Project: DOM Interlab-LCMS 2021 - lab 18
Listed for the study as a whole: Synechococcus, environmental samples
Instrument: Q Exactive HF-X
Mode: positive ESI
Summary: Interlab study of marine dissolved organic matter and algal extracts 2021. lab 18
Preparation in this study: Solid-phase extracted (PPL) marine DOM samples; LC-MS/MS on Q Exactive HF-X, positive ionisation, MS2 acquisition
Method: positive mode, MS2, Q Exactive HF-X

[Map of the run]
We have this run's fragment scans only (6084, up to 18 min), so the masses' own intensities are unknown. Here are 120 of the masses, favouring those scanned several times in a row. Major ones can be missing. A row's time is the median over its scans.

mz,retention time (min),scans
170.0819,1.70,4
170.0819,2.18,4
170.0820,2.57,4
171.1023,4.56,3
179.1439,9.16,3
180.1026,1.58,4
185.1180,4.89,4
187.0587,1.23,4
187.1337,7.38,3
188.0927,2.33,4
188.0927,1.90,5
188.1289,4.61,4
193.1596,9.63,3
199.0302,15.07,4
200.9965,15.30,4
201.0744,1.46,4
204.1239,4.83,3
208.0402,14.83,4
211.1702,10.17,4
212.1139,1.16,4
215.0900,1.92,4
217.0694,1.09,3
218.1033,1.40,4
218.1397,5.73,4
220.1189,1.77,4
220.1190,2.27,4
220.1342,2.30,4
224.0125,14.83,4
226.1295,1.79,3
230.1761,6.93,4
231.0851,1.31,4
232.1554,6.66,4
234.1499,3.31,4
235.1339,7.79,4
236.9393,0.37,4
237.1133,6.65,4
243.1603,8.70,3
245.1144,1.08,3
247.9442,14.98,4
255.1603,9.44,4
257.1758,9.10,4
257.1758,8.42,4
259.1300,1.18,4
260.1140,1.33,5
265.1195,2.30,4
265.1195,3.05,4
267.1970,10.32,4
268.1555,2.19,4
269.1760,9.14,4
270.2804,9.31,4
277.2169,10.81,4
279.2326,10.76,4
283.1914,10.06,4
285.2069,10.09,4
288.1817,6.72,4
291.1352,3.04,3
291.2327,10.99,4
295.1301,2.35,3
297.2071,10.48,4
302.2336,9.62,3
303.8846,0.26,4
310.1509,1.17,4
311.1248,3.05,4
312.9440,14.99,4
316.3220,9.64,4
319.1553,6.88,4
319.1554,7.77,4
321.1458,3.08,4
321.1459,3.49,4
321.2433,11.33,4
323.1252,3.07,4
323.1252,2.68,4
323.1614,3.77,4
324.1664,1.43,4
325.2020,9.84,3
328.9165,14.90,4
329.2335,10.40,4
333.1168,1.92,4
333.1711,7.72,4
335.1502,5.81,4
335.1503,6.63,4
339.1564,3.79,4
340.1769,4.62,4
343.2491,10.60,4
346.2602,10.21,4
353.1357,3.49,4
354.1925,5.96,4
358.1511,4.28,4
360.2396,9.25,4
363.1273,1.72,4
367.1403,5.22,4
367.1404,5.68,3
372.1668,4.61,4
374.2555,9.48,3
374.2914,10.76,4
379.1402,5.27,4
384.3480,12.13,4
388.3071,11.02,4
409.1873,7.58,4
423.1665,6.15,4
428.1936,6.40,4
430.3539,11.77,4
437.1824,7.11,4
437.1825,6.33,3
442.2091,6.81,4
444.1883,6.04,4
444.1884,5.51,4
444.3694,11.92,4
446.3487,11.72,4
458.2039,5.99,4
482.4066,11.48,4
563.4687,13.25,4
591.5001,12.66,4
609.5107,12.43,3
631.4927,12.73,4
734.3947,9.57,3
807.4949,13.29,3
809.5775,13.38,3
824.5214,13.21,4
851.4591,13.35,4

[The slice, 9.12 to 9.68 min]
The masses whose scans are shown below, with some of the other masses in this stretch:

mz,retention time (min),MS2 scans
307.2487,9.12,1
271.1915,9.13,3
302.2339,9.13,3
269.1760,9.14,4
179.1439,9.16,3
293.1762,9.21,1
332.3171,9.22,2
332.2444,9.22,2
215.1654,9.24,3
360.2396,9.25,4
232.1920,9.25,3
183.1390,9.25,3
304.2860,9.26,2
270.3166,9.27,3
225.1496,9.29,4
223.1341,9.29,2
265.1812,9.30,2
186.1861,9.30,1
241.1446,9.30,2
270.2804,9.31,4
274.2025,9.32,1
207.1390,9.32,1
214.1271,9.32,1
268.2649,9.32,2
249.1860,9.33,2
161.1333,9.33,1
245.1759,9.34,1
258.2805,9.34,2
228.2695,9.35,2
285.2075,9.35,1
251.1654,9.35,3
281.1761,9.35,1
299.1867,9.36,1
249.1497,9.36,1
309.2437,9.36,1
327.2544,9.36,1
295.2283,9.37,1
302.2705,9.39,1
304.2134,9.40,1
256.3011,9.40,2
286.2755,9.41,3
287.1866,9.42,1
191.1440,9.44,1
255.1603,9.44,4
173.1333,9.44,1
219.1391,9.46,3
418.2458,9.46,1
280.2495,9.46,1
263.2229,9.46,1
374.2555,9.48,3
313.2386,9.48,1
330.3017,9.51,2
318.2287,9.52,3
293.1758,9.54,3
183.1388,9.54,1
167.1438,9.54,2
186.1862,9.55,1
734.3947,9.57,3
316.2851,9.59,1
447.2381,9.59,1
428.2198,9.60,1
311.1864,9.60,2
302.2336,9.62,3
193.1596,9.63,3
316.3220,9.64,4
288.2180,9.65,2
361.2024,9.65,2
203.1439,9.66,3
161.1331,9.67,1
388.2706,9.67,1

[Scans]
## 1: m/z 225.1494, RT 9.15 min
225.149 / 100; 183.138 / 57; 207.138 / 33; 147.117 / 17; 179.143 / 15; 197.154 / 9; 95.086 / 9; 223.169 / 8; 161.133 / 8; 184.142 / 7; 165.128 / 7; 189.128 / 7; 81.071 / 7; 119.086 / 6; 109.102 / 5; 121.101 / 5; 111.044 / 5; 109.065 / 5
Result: Composition C13H21O3+; not identified further. Estimated probability 1.00.
Assigned peaks: 225.149: C13H21O3+ (precursor); 207.138: C13H19O2+ loss of H2O; 197.154: C12H21O2+ loss of CO; 189.128: C13H17O+ loss of 2 H2O; 183.138: C11H19O2+ loss of C2H2O; 179.143: C12H19O+ loss of CH2O2; 165.128: C11H17O+ loss of C2H4O2; 161.133: C12H17+ loss of CH2O2 + H2O; 147.117: C11H15+ loss of C2H6O3; 121.101: C9H13+ loss of C4H8O3; 119.086: C9H11+ loss of C4H10O3; 111.044: C6H7O2+ loss of C7H14O; 109.102: C8H13+ loss of C5H8O3; 109.065: C7H9O+ loss of C6H12O2; 95.086: C7H11+ loss of C6H10O3; 81.071: C6H9+ loss of C7H12O3

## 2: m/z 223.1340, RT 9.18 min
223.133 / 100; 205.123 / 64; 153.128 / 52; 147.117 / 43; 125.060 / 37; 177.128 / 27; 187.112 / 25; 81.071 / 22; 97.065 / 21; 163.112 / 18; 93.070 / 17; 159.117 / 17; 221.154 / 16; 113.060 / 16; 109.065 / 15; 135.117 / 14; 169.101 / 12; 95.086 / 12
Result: Composition C13H19O3+; not identified further. Estimated probability 1.00.
Assigned peaks: 223.133: C13H19O3+ (precursor); 205.123: C13H17O2+ loss of H2O; 187.112: C13H15O+ loss of 2 H2O; 177.128: C12H17O+ loss of CH2O2; 169.101: C13H13+ loss of 3 H2O; 163.112: C11H15O+ loss of C2H4O2; 159.117: C12H15+ loss of CH2O2 + H2O; 153.128: C10H17O+ loss of C3H2O2; 147.117: C11H15+ loss of C2H4O3; 135.117: C10H15+ loss of C3H4O3; 125.060: C7H9O2+ loss of C6H10O; 113.060: C6H9O2+ loss of C7H10O; 109.065: C7H9O+ loss of C6H10O2; 97.065: C6H9O+ loss of C7H10O2; 95.086: C7H11+ loss of C6H8O3; 93.070: C7H9+ loss of C6H10O3; 81.071: C6H9+ loss of C7H10O3

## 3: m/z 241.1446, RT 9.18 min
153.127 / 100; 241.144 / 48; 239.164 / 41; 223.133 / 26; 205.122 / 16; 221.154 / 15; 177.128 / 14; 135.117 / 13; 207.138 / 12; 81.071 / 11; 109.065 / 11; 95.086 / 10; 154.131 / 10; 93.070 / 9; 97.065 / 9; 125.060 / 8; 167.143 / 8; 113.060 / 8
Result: Likely formula C13H20O4 ([M+H]+, ion C13H21O4+). Estimated probability 0.86.
Assigned peaks: 241.144: C13H21O4+ (precursor); 223.133: C13H19O3+ loss of H2O; 205.122: C13H17O2+ loss of 2 H2O; 177.128: C12H17O+ loss of CH2O2 + H2O; 167.143: C11H19O+ loss of C2H2O3; 153.127: C10H17O+ loss of C3H4O3; 135.117: C10H15+ loss of C3H6O4; 125.060: C7H9O2+ loss of C6H12O2; 113.060: C6H9O2+ loss of C7H12O2; 109.065: C7H9O+ loss of C6H12O3; 97.065: C6H9O+ loss of C7H12O3; 95.086: C7H11+ loss of C6H10O4; 93.070: C7H9+ loss of C6H12O4; 81.071: C6H9+ loss of C7H12O4

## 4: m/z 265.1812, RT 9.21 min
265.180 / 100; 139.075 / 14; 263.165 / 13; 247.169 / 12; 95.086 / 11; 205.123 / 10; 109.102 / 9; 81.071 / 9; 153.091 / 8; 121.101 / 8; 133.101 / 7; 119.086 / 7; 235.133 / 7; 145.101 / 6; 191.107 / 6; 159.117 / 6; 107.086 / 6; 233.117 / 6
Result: Composition C16H25O3+; not identified further. Estimated probability 0.92.
Assigned peaks: 265.180: C16H25O3+ (precursor); 247.169: C16H23O2+ loss of H2O; 235.133: C14H19O3+ loss of C2H6; 205.123: C13H17O2+ loss of C3H8O; 191.107: C12H15O2+ loss of C4H10O; 159.117: C12H15+ loss of C4H10O3; 153.091: C9H13O2+ loss of C7H12O; 145.101: C11H13+ loss of C5H12O3; 139.075: C8H11O2+ loss of C8H14O; 133.101: C10H13+ loss of C6H12O3; 121.101: C9H13+ loss of C7H12O3; 119.086: C9H11+ loss of C7H14O3; 109.102: C8H13+ loss of C8H12O3; 107.086: C8H11+ loss of C8H14O3; 95.086: C7H11+ loss of C9H14O3; 81.071: C6H9+ loss of C10H16O3

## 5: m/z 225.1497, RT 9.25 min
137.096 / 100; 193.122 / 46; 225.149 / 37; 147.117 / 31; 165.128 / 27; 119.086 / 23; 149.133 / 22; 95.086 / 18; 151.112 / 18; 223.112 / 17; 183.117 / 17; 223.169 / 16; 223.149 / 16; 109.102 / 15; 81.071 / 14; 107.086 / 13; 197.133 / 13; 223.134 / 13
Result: Likely formula C13H20O3 ([M+H]+, ion C13H21O3+). Estimated probability 1.00.
Chance of each structure for C13H20O3 [M+H]+: Methyl jasmonate, CCC=CCC1C(=O)CCC1CC(=O)OC (0.08); methyl 2-(cyclopenten-1-yl)-3-methyl-4-oxohexanoate, CCC(=O)C(C)C(C(=O)OC)C1=CCCC1 (0.04); methyl 2-[2-[(Z)-but-2-enyl]-4-oxocyclopentyl]propanoate, CC=CCC1CC(=O)CC1C(C)C(=O)OC (0.04); COC(=O)CCC1(C)C2CCC1(C)C(=O)C2 (0.04); methyl 2-(2-methyl-3-oxo-5-prop-1-en-2-ylcyclohexyl)acetate, C=C(C)C1CC(=O)C(C)C(CC(=O)OC)C1 (0.04); none of these (0.76)
Assigned peaks: 225.149: C13H21O3+ (precursor); 193.122: C12H17O2+ loss of CH4O; 165.128: C11H17O+ loss of C2H4O2; 151.112: C10H15O+ loss of C3H6O2; 149.133: C11H17+ loss of C2H4O3; 147.117: C11H15+ loss of C2H6O3; 137.096: C9H13O+ loss of C4H8O2; 119.086: C9H11+ loss of C4H10O3; 109.102: C8H13+ loss of C5H8O3; 107.086: C8H11+ loss of C5H10O3; 95.086: C7H11+ loss of C6H10O3; 81.071: C6H9+ loss of C7H12O3

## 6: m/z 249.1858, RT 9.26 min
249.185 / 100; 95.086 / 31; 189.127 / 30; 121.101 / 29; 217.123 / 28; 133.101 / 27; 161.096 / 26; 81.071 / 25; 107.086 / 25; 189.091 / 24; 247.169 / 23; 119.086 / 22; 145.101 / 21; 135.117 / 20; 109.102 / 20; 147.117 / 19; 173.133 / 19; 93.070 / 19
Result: Composition C16H25O2+; not identified further. Estimated probability 1.00.
Assigned peaks: 249.185: C16H25O2+ (precursor); 189.127: C13H17O+ loss of C3H8O; 173.133: C13H17+ loss of C3H8O2; 161.096: C11H13O+ loss of C5H12O; 147.117: C11H15+ loss of C5H10O2; 145.101: C11H13+ loss of C5H12O2; 135.117: C10H15+ loss of C6H10O2; 133.101: C10H13+ loss of C6H12O2; 121.101: C9H13+ loss of C7H12O2; 119.086: C9H11+ loss of C7H14O2; 109.102: C8H13+ loss of C8H12O2; 107.086: C8H11+ loss of C8H14O2; 95.086: C7H11+ loss of C9H14O2; 93.070: C7H9+ loss of C9H16O2; 81.071: C6H9+ loss of C10H16O2

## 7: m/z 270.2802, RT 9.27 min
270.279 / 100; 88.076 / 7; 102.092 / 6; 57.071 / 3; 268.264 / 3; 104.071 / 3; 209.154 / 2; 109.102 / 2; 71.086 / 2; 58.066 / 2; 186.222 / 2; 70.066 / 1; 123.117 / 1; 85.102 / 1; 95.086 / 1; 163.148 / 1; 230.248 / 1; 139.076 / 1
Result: Composition C17H36NO+; not identified further. Estimated probability 0.97.
Assigned peaks: 270.279: C17H36NO+ (precursor); 230.248: C14H32NO+ loss of C3H4; 186.222: C12H28N+ loss of C5H8O; 123.117: C9H15+; 109.102: C8H13+; 102.092: C5H12NO+ loss of C12H24; 95.086: C7H11+; 88.076: C4H10NO+ loss of C13H26; 85.102: C6H13+ loss of C11H23NO; 71.086: C5H11+ loss of C12H25NO; 70.066: C4H8N+; 58.066: C3H8N+; 57.071: C4H9+

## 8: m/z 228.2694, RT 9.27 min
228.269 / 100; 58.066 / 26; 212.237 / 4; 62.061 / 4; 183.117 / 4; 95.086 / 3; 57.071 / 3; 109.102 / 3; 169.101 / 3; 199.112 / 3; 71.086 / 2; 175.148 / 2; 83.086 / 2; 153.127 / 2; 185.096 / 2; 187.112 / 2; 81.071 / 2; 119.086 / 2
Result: Composition C15H34N+; not identified further. Estimated probability 0.99.
Assigned peaks: 228.269: C15H34N+ (precursor); 212.237: C14H30N+ loss of CH4; 83.086: C6H11+; 71.086: C5H11+ loss of C10H23N; 57.071: C4H9+ loss of C11H25N

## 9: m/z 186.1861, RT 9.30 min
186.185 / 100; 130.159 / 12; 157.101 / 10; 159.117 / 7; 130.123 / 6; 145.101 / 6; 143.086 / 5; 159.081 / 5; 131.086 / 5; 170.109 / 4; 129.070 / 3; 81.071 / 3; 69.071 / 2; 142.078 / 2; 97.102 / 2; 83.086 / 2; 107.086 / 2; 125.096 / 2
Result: Ion formula probably C11H24NO+.

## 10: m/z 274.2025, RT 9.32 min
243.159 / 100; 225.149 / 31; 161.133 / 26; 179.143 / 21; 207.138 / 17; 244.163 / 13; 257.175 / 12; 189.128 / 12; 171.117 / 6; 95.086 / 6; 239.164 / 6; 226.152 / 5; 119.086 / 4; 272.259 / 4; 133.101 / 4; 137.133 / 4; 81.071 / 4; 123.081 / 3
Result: Composition C14H28NO4+; not identified further. Estimated probability 1.00.
Assigned peaks: 257.175: C14H25O4+ loss of NH3; 243.159: C13H23O4+ loss of CH5N; 239.164: C14H23O3+ loss of H2O + NH3; 225.149: C13H21O3+; 207.138: C13H19O2+; 189.128: C13H17O+; 179.143: C12H19O+; 171.117: C13H15+; 161.133: C12H17+; 119.086: C9H11+; 95.086: C7H11+ loss of C7H17NO4

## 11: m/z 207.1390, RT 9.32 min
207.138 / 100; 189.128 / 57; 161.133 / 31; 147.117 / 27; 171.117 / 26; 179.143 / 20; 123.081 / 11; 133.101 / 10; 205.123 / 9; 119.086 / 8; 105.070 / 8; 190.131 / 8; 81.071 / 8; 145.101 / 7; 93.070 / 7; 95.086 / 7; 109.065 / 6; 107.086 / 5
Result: Composition C13H19O2+; not identified further. Estimated probability 1.00.
Assigned peaks: 207.138: C13H19O2+ (precursor); 189.128: C13H17O+ loss of H2O; 179.143: C12H19O+ loss of CO; 171.117: C13H15+ loss of 2 H2O; 161.133: C12H17+ loss of CH2O2; 147.117: C11H15+ loss of C2H4O2; 145.101: C11H13+ loss of C2H6O2; 133.101: C10H13+ loss of C3H6O2; 123.081: C8H11O+ loss of C5H8O; 119.086: C9H11+ loss of C4H8O2; 109.065: C7H9O+ loss of C6H10O; 107.086: C8H11+ loss of C5H8O2; 105.070: C8H9+ loss of C5H10O2; 95.086: C7H11+ loss of C6H8O2; 93.070: C7H9+ loss of C6H10O2; 81.071: C6H9+ loss of C7H10O2

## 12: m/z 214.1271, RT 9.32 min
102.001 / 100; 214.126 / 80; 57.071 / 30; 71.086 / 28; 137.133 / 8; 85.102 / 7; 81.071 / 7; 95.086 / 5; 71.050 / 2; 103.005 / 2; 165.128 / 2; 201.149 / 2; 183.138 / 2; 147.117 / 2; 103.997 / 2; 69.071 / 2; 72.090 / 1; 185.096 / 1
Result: Octhilinone, CCCCCCCCn1sccc1=O; C11H19NOS, [M+H]+. No standard was run. Estimated probability 0.93.
Chance of each structure for C11H19NOS [M+H]+: Octhilinone, CCCCCCCCn1sccc1=O (0.93); none of these (0.07)
Assigned peaks: 214.126: C11H20NOS+ (precursor); 137.133: C10H17+ loss of CH3NOS; 102.001: C3H4NOS+ loss of C8H16; 95.086: C7H11+ loss of C4H9NOS; 85.102: C6H13+ (*CCCCCC); 81.071: C6H9+ loss of C5H11NOS; 71.086: C5H11+ (*CCCCC); 57.071: C4H9+ (*CCCC)

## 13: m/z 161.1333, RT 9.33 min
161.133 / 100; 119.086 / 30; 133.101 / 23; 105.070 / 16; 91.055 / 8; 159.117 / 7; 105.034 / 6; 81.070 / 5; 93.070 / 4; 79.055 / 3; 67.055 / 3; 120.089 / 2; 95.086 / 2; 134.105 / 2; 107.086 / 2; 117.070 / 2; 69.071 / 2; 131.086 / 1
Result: Composition C12H17+; not identified further. Estimated probability 0.99.
Assigned peaks: 161.133: C12H17+ (precursor); 133.101: C10H13+ loss of C2H4; 131.086: C10H11+ loss of C2H6; 119.086: C9H11+ loss of C3H6; 117.070: C9H9+ loss of C3H8; 107.086: C8H11+ loss of C4H6; 105.070: C8H9+ loss of C4H8; 95.086: C7H11+ loss of C5H6; 93.070: C7H9+ loss of C5H8; 91.055: C7H7+ loss of C5H10; 81.070: C6H9+ loss of C6H8; 79.055: C6H7+ loss of C6H10; 69.071: C5H9+ loss of C7H8; 67.055: C5H7+ loss of C7H10

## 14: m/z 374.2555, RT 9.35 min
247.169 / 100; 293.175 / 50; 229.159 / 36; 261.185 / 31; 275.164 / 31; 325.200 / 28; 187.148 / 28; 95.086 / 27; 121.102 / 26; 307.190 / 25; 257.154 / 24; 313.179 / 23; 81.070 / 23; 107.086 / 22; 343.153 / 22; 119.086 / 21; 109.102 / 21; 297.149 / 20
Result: Likely formula C19H32O6 ([M+NH4]+, ion C19H36NO6+). Estimated probability 0.92.
Assigned peaks: 307.190: C18H27O4+; 293.175: C17H25O4+; 275.164: C17H23O3+; 261.185: C17H25O2+; 257.154: C17H21O2+; 247.169: C16H23O2+; 229.159: C16H21O+; 187.148: C14H19+; 121.102: C9H13+; 119.086: C9H11+; 109.102: C8H13+; 107.086: C8H11+; 95.086: C7H11+; 81.070: C6H9+

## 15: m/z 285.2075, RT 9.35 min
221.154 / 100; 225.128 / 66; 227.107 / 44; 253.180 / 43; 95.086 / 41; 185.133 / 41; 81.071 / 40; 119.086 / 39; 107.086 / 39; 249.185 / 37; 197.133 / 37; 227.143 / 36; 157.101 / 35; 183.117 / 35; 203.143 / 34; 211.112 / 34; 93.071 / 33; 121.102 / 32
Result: Ion formula probably C16H29O4+. Estimated probability 0.79.
Chance of each structure for C16H28O4 [M+H]+: methyl 4-[4-(4-methoxy-4-oxobutyl)cyclohexyl]butanoate, COC(=O)CCCC1CCC(CCCC(=O)OC)CC1 (0.18); dimethyl tetradec-2-enedioate, COC(=O)C=CCCCCCCCCCCC(=O)OC (0.06); dimethyl 2-(4-pentylcyclohexyl)propanedioate, CCCCCC1CCC(C(C(=O)OC)C(=O)OC)CC1 (0.03); none of these (0.73)
Assigned peaks: 253.180: C15H25O3+ loss of CH4O; 249.185: C16H25O2+ loss of 2 H2O; 221.154: C14H21O2+; 203.143: C14H19O+; 197.133: C15H17+; 185.133: C14H17+; 183.117: C14H15+; 121.102: C9H13+ loss of C7H16O4; 119.086: C9H11+; 107.086: C8H11+ loss of C8H18O4; 95.086: C7H11+ loss of C9H18O4; 93.071: C7H9+ loss of C9H20O4; 81.071: C6H9+

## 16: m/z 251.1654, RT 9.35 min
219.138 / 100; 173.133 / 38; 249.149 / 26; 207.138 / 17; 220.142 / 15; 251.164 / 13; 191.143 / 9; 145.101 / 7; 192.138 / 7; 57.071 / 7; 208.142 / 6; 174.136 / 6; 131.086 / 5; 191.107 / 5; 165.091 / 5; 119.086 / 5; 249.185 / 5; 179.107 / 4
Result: Composition C15H23O3+; not identified further. Estimated probability 1.00.
Assigned peaks: 251.164: C15H23O3+ (precursor); 219.138: C14H19O2+ loss of CH4O; 207.138: C13H19O2+ loss of C2H4O; 191.143: C13H19O+ loss of C2H4O2; 191.107: C12H15O2+ loss of C3H8O; 179.107: C11H15O2+ loss of C4H8O; 173.133: C13H17+ loss of C2H6O3; 165.091: C10H13O2+ loss of C5H10O; 145.101: C11H13+ loss of C4H10O3; 131.086: C10H11+ loss of C5H12O3; 119.086: C9H11+ loss of C6H12O3; 57.071: C4H9+ loss of C11H14O3

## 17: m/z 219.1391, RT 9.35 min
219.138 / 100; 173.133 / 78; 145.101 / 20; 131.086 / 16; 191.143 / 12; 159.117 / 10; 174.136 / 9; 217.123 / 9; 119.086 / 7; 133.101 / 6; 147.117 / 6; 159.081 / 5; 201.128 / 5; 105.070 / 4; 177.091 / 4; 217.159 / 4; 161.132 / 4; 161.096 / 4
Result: Composition C14H19O2+; not identified further. Estimated probability 1.00.
Assigned peaks: 219.138: C14H19O2+ (precursor); 201.128: C14H17O+ loss of H2O; 191.143: C13H19O+ loss of CO; 177.091: C11H13O2+ loss of C3H6; 173.133: C13H17+ loss of CH2O2; 161.132: C12H17+ loss of C2H2O2; 161.096: C11H13O+ loss of C3H6O; 159.117: C12H15+ loss of C2H4O2; 159.081: C11H11O+ loss of C3H8O; 147.117: C11H15+ loss of C3H4O2; 145.101: C11H13+ loss of C3H6O2; 133.101: C10H13+ loss of C4H6O2; 131.086: C10H11+ loss of C4H8O2; 119.086: C9H11+ loss of C5H8O2; 105.070: C8H9+ loss of C6H10O2

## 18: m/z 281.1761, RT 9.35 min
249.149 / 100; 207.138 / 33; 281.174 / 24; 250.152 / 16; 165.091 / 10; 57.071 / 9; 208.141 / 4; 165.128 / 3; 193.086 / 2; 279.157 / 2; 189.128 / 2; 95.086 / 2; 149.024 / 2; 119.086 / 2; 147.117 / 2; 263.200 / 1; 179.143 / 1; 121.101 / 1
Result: Composition C16H25O4+; not identified further. Estimated probability 1.00.
Assigned peaks: 281.174: C16H25O4+ (precursor); 249.149: C15H21O3+ loss of CH4O; 207.138: C13H19O2+ loss of C3H6O2; 165.091: C10H13O2+ loss of C6H12O2; 57.071: C4H9+

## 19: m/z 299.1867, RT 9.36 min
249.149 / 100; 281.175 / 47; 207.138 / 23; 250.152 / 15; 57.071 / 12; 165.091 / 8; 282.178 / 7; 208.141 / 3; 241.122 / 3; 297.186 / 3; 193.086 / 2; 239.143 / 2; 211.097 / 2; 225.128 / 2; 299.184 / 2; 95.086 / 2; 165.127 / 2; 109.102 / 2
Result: Likely formula C16H26O5 ([M+H]+, ion C16H27O5+). Estimated probability 0.94.
Assigned peaks: 299.184: C16H27O5+ (precursor); 281.175: C16H25O4+ loss of H2O; 249.149: C15H21O3+; 207.138: C13H19O2+ loss of C3H8O3; 165.091: C10H13O2+ loss of C6H14O3; 57.071: C4H9+

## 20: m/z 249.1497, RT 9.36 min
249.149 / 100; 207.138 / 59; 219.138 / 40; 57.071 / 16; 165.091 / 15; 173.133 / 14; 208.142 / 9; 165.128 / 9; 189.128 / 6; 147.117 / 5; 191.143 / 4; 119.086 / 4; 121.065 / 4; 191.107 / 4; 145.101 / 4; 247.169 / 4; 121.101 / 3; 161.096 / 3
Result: Composition C15H21O3+; not identified further. Estimated probability 1.00.
Assigned peaks: 249.149: C15H21O3+ (precursor); 219.138: C14H19O2+ loss of CH2O; 207.138: C13H19O2+ loss of C2H2O; 191.143: C13H19O+ loss of C2H2O2; 191.107: C12H15O2+ loss of C3H6O; 189.128: C13H17O+ loss of C2H4O2; 173.133: C13H17+ loss of C2H4O3; 165.128: C11H17O+ loss of C4H4O2; 165.091: C10H13O2+ loss of C5H8O; 161.096: C11H13O+ loss of C4H8O2; 147.117: C11H15+ loss of C4H6O3; 145.101: C11H13+ loss of C4H8O3; 121.101: C9H13+ loss of C6H8O3; 121.065: C8H9O+ loss of C7H12O2; 119.086: C9H11+ loss of C6H10O3; 57.071: C4H9+ loss of C11H12O3

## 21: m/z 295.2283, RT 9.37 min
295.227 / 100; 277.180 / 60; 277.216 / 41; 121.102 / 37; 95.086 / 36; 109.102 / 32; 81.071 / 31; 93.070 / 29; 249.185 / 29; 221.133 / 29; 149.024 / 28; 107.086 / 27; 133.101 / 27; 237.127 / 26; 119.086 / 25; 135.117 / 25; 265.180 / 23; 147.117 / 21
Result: Likely formula C18H30O3 ([M+H]+, ion C18H31O3+). Estimated probability 0.89.
Assigned peaks: 295.227: C18H31O3+ (precursor); 277.216: C18H29O2+ loss of H2O; 265.180: C16H25O3+ loss of C2H6; 249.185: C16H25O2+ loss of C2H6O; 147.117: C11H15+ loss of C7H16O3; 135.117: C10H15+ loss of C8H16O3; 133.101: C10H13+ loss of C8H18O3; 121.102: C9H13+ loss of C9H18O3; 119.086: C9H11+ loss of C9H20O3; 109.102: C8H13+ loss of C10H18O3; 107.086: C8H11+ loss of C10H20O3; 95.086: C7H11+; 93.070: C7H9+; 81.071: C6H9+

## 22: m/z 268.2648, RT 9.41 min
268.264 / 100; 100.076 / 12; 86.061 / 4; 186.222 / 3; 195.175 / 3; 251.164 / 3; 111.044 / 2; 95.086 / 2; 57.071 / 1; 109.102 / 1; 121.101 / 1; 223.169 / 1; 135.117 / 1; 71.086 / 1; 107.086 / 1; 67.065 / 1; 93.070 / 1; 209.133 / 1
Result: Likely formula C17H33NO ([M+H]+, ion C17H34NO+). Estimated probability 0.84.
Assigned peaks: 268.264: C17H34NO+ (precursor); 195.175: C13H23O+ loss of C4H11N; 186.222: C12H28N+ loss of C5H6O; 135.117: C10H15+; 121.101: C9H13+; 109.102: C8H13+ loss of C9H21NO; 107.086: C8H11+; 100.076: C5H10NO+ loss of C12H24; 95.086: C7H11+ loss of C10H23NO; 93.070: C7H9+; 86.061: C4H8NO+ loss of C13H26; 71.086: C5H11+ loss of C12H23NO; 57.071: C4H9+

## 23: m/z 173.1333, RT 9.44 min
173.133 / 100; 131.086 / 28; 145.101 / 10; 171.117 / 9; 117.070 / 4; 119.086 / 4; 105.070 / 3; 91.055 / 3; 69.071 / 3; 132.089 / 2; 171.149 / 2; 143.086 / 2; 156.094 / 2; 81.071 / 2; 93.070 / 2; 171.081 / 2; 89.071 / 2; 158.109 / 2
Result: Composition C13H17+; not identified further. Estimated probability 1.00.
Assigned peaks: 173.133: C13H17+ (precursor); 145.101: C11H13+ loss of C2H4; 143.086: C11H11+ loss of C2H6; 131.086: C10H11+ loss of C3H6; 119.086: C9H11+ loss of C4H6; 117.070: C9H9+ loss of C4H8; 105.070: C8H9+ loss of C5H8; 93.070: C7H9+ loss of C6H8; 91.055: C7H7+ loss of C6H10; 81.071: C6H9+ loss of C7H8; 69.071: C5H9+ loss of C8H8

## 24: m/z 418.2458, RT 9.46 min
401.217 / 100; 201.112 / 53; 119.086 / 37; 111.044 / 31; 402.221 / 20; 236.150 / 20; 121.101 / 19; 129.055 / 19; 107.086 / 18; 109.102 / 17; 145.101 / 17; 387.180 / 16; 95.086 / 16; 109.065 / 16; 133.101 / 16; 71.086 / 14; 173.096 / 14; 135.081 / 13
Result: Ion formula probably C20H36NO8+. Estimated probability 0.74.
Assigned peaks: 401.217: C20H33O8+ loss of NH3; 236.150: C10H22NO5+ loss of C10H14O3; 201.112: C10H17O4+; 173.096: C12H13O+; 145.101: C11H13+; 135.081: C9H11O+; 133.101: C10H13+; 129.055: C6H9O3+; 121.101: C9H13+; 119.086: C9H11+; 111.044: C6H7O2+; 109.102: C8H13+; 109.065: C7H9O+; 107.086: C8H11+; 95.086: C7H11+; 71.086: C5H11+

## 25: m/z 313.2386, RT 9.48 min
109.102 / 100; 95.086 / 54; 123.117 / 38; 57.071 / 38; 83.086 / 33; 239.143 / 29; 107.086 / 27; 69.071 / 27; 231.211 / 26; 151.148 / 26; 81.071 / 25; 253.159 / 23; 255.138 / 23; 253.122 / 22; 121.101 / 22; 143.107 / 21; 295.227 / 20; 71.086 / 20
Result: Likely formula C18H32O4 ([M+H]+, ion C18H33O4+). Estimated probability 0.75.
Assigned peaks: 295.227: C18H31O3+ loss of H2O; 231.211: C17H27+; 151.148: C11H19+ loss of C7H14O4; 143.107: C8H15O2+ loss of C10H18O2; 123.117: C9H15+ loss of C9H18O4; 121.101: C9H13+ loss of C9H20O4; 109.102: C8H13+; 107.086: C8H11+; 95.086: C7H11+; 83.086: C6H11+; 81.071: C6H9+; 71.086: C5H11+; 69.071: C5H9+; 57.071: C4H9+

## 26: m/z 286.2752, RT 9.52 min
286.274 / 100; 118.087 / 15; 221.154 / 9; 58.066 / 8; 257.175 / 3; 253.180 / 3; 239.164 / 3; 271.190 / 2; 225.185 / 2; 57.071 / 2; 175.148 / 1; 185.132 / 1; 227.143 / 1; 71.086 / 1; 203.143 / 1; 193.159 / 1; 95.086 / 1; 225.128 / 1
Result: Composition C17H36NO2+; not identified further. Estimated probability 1.00.
Assigned peaks: 286.274: C17H36NO2+ (precursor); 118.087: C5H12NO2+ loss of C12H24; 95.086: C7H11+; 71.086: C5H11+; 58.066: C3H8N+; 57.071: C4H9+

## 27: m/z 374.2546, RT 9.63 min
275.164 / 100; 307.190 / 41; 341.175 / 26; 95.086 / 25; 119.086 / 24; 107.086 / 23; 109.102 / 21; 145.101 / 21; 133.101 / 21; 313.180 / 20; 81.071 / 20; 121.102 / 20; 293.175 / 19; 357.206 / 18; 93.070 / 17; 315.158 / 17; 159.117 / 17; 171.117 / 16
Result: Likely formula C19H32O6 ([M+NH4]+, ion C19H36NO6+). Estimated probability 0.90.
Assigned peaks: 307.190: C18H27O4+; 293.175: C17H25O4+; 275.164: C17H23O3+; 171.117: C13H15+; 159.117: C12H15+; 145.101: C11H13+; 133.101: C10H13+; 121.102: C9H13+; 119.086: C9H11+; 109.102: C8H13+; 107.086: C8H11+; 95.086: C7H11+; 93.070: C7H9+; 81.071: C6H9+

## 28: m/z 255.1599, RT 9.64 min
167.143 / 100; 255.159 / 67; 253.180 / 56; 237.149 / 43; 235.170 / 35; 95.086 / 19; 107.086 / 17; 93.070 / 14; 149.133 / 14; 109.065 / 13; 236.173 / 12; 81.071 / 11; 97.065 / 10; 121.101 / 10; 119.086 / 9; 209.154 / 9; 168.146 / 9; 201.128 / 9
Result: Likely formula C14H22O4 ([M+H]+, ion C14H23O4+). Estimated probability 0.94.
Assigned peaks: 255.159: C14H23O4+ (precursor); 237.149: C14H21O3+ loss of H2O; 209.154: C13H21O2+ loss of CH2O2; 201.128: C14H17O+ loss of 3 H2O; 167.143: C11H19O+ loss of C3H4O3; 149.133: C11H17+ loss of C3H6O4; 121.101: C9H13+ loss of C5H10O4; 119.086: C9H11+ loss of C5H12O4; 109.065: C7H9O+ loss of C7H14O3; 107.086: C8H11+ loss of C6H12O4; 97.065: C6H9O+ loss of C8H14O3; 95.086: C7H11+ loss of C7H12O4; 93.070: C7H9+ loss of C7H14O4; 81.071: C6H9+ loss of C8H14O4

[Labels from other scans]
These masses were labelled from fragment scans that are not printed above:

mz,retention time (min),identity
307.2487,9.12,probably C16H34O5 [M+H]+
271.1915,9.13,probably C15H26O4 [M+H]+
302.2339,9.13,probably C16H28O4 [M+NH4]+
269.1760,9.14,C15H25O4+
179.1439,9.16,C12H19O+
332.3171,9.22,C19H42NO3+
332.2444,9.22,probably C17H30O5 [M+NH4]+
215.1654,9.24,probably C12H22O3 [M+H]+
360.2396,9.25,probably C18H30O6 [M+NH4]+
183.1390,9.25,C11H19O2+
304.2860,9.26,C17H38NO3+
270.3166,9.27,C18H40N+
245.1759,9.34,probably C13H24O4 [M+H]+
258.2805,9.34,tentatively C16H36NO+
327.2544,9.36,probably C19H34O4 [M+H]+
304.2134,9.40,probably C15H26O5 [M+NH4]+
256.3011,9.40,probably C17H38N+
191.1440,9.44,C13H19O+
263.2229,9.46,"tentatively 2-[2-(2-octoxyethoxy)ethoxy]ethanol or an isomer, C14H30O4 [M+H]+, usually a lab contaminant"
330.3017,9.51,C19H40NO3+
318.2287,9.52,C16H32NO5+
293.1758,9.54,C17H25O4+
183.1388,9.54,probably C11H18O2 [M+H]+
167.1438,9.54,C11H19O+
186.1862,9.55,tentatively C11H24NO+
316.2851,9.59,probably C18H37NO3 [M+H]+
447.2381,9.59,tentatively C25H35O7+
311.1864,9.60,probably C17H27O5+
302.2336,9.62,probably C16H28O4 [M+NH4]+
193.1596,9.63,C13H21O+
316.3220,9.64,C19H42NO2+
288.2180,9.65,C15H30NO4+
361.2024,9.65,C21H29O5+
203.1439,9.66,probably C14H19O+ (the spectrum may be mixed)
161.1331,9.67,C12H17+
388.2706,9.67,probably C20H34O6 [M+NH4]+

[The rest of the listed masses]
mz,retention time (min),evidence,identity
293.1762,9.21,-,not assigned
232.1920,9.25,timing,probably [M+NH4]+ of the molecule that gives 215.1654 (C12H22O3)
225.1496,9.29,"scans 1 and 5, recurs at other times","probably C13H20O3 [M+H]+ (perhaps background, or a peak's tail)"
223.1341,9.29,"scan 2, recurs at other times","C13H19O3+ (perhaps background, or a peak's tail)"
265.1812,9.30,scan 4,C16H25O3+
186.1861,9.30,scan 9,tentatively C11H24NO+
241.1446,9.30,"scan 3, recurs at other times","probably C13H20O4 [M+H]+ (perhaps background, or a peak's tail)"
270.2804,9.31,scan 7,C17H36NO+
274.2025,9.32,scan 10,C14H28NO4+
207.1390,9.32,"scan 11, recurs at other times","C13H19O2+ (perhaps background, or a peak's tail)"
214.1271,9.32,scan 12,"Octhilinone, C11H19NOS [M+H]+, usually a lab contaminant"
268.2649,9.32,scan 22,probably C17H33NO [M+H]+
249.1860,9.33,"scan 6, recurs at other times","C16H25O2+ (perhaps background, or a peak's tail)"
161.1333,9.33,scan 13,C12H17+
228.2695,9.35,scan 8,C15H34N+
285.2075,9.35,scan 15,tentatively C16H29O4+
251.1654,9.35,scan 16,C15H23O3+
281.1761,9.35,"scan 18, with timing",probably [M+H-H2O]+ of the molecule that gives 299.1867 (C16H26O5)
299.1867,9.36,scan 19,probably C16H26O5 [M+H]+
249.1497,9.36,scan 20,C15H21O3+
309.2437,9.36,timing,probably [M+H-H2O]+ of the molecule that gives 327.2544 (C19H34O4)
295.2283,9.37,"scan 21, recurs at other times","probably C18H30O3 [M+H]+ (perhaps background, or a peak's tail)"
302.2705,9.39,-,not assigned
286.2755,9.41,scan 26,C17H36NO2+
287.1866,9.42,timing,probably [M+H]+ of the molecule that gives 304.2134 (C15H26O5)
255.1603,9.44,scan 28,probably C14H22O4 [M+H]+
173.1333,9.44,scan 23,C13H17+
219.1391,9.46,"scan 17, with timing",probably [M+H-2H2O]+ of the molecule that gives 255.1603 (C14H22O4)
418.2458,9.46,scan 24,tentatively C20H36NO8+
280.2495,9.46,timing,"probably [M+NH4]+ of the molecule that gives 263.2229 (tentatively 2-[2-(2-octoxyethoxy)ethoxy]ethanol or an isomer), usually a lab contaminant"
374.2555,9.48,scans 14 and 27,probably C19H32O6 [M+NH4]+
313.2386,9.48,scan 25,probably C18H32O4 [M+H]+
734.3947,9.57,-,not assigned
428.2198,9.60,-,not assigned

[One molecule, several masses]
- At 9.24 min, 2 masses probably come from one molecule, C12H22O3: 215.1654 [M+H]+ and 232.1920 [M+NH4]+.
- At 9.36 min, 2 masses probably come from one molecule, C16H26O5: 299.1867 [M+H]+ and 281.1761 [M+H-H2O]+.
- At 9.36 min, 2 masses probably come from one molecule, C19H34O4: 327.2544 [M+H]+ and 309.2437 [M+H-H2O]+.
- At 9.40 min, 2 masses probably come from one molecule, C15H26O5: 304.2134 [M+NH4]+ and 287.1866 [M+H]+.
- At 9.44 min, 2 masses probably come from one molecule, C14H22O4: 255.1603 [M+H]+ and 219.1391 [M+H-2H2O]+.
- At 9.46 min, 2 masses probably come from one molecule, tentatively 2-[2-(2-octoxyethoxy)ethoxy]ethanol or an isomer (C14H30O4), usually a lab contaminant: 263.2229 [M+H]+ and 280.2495 [M+NH4]+.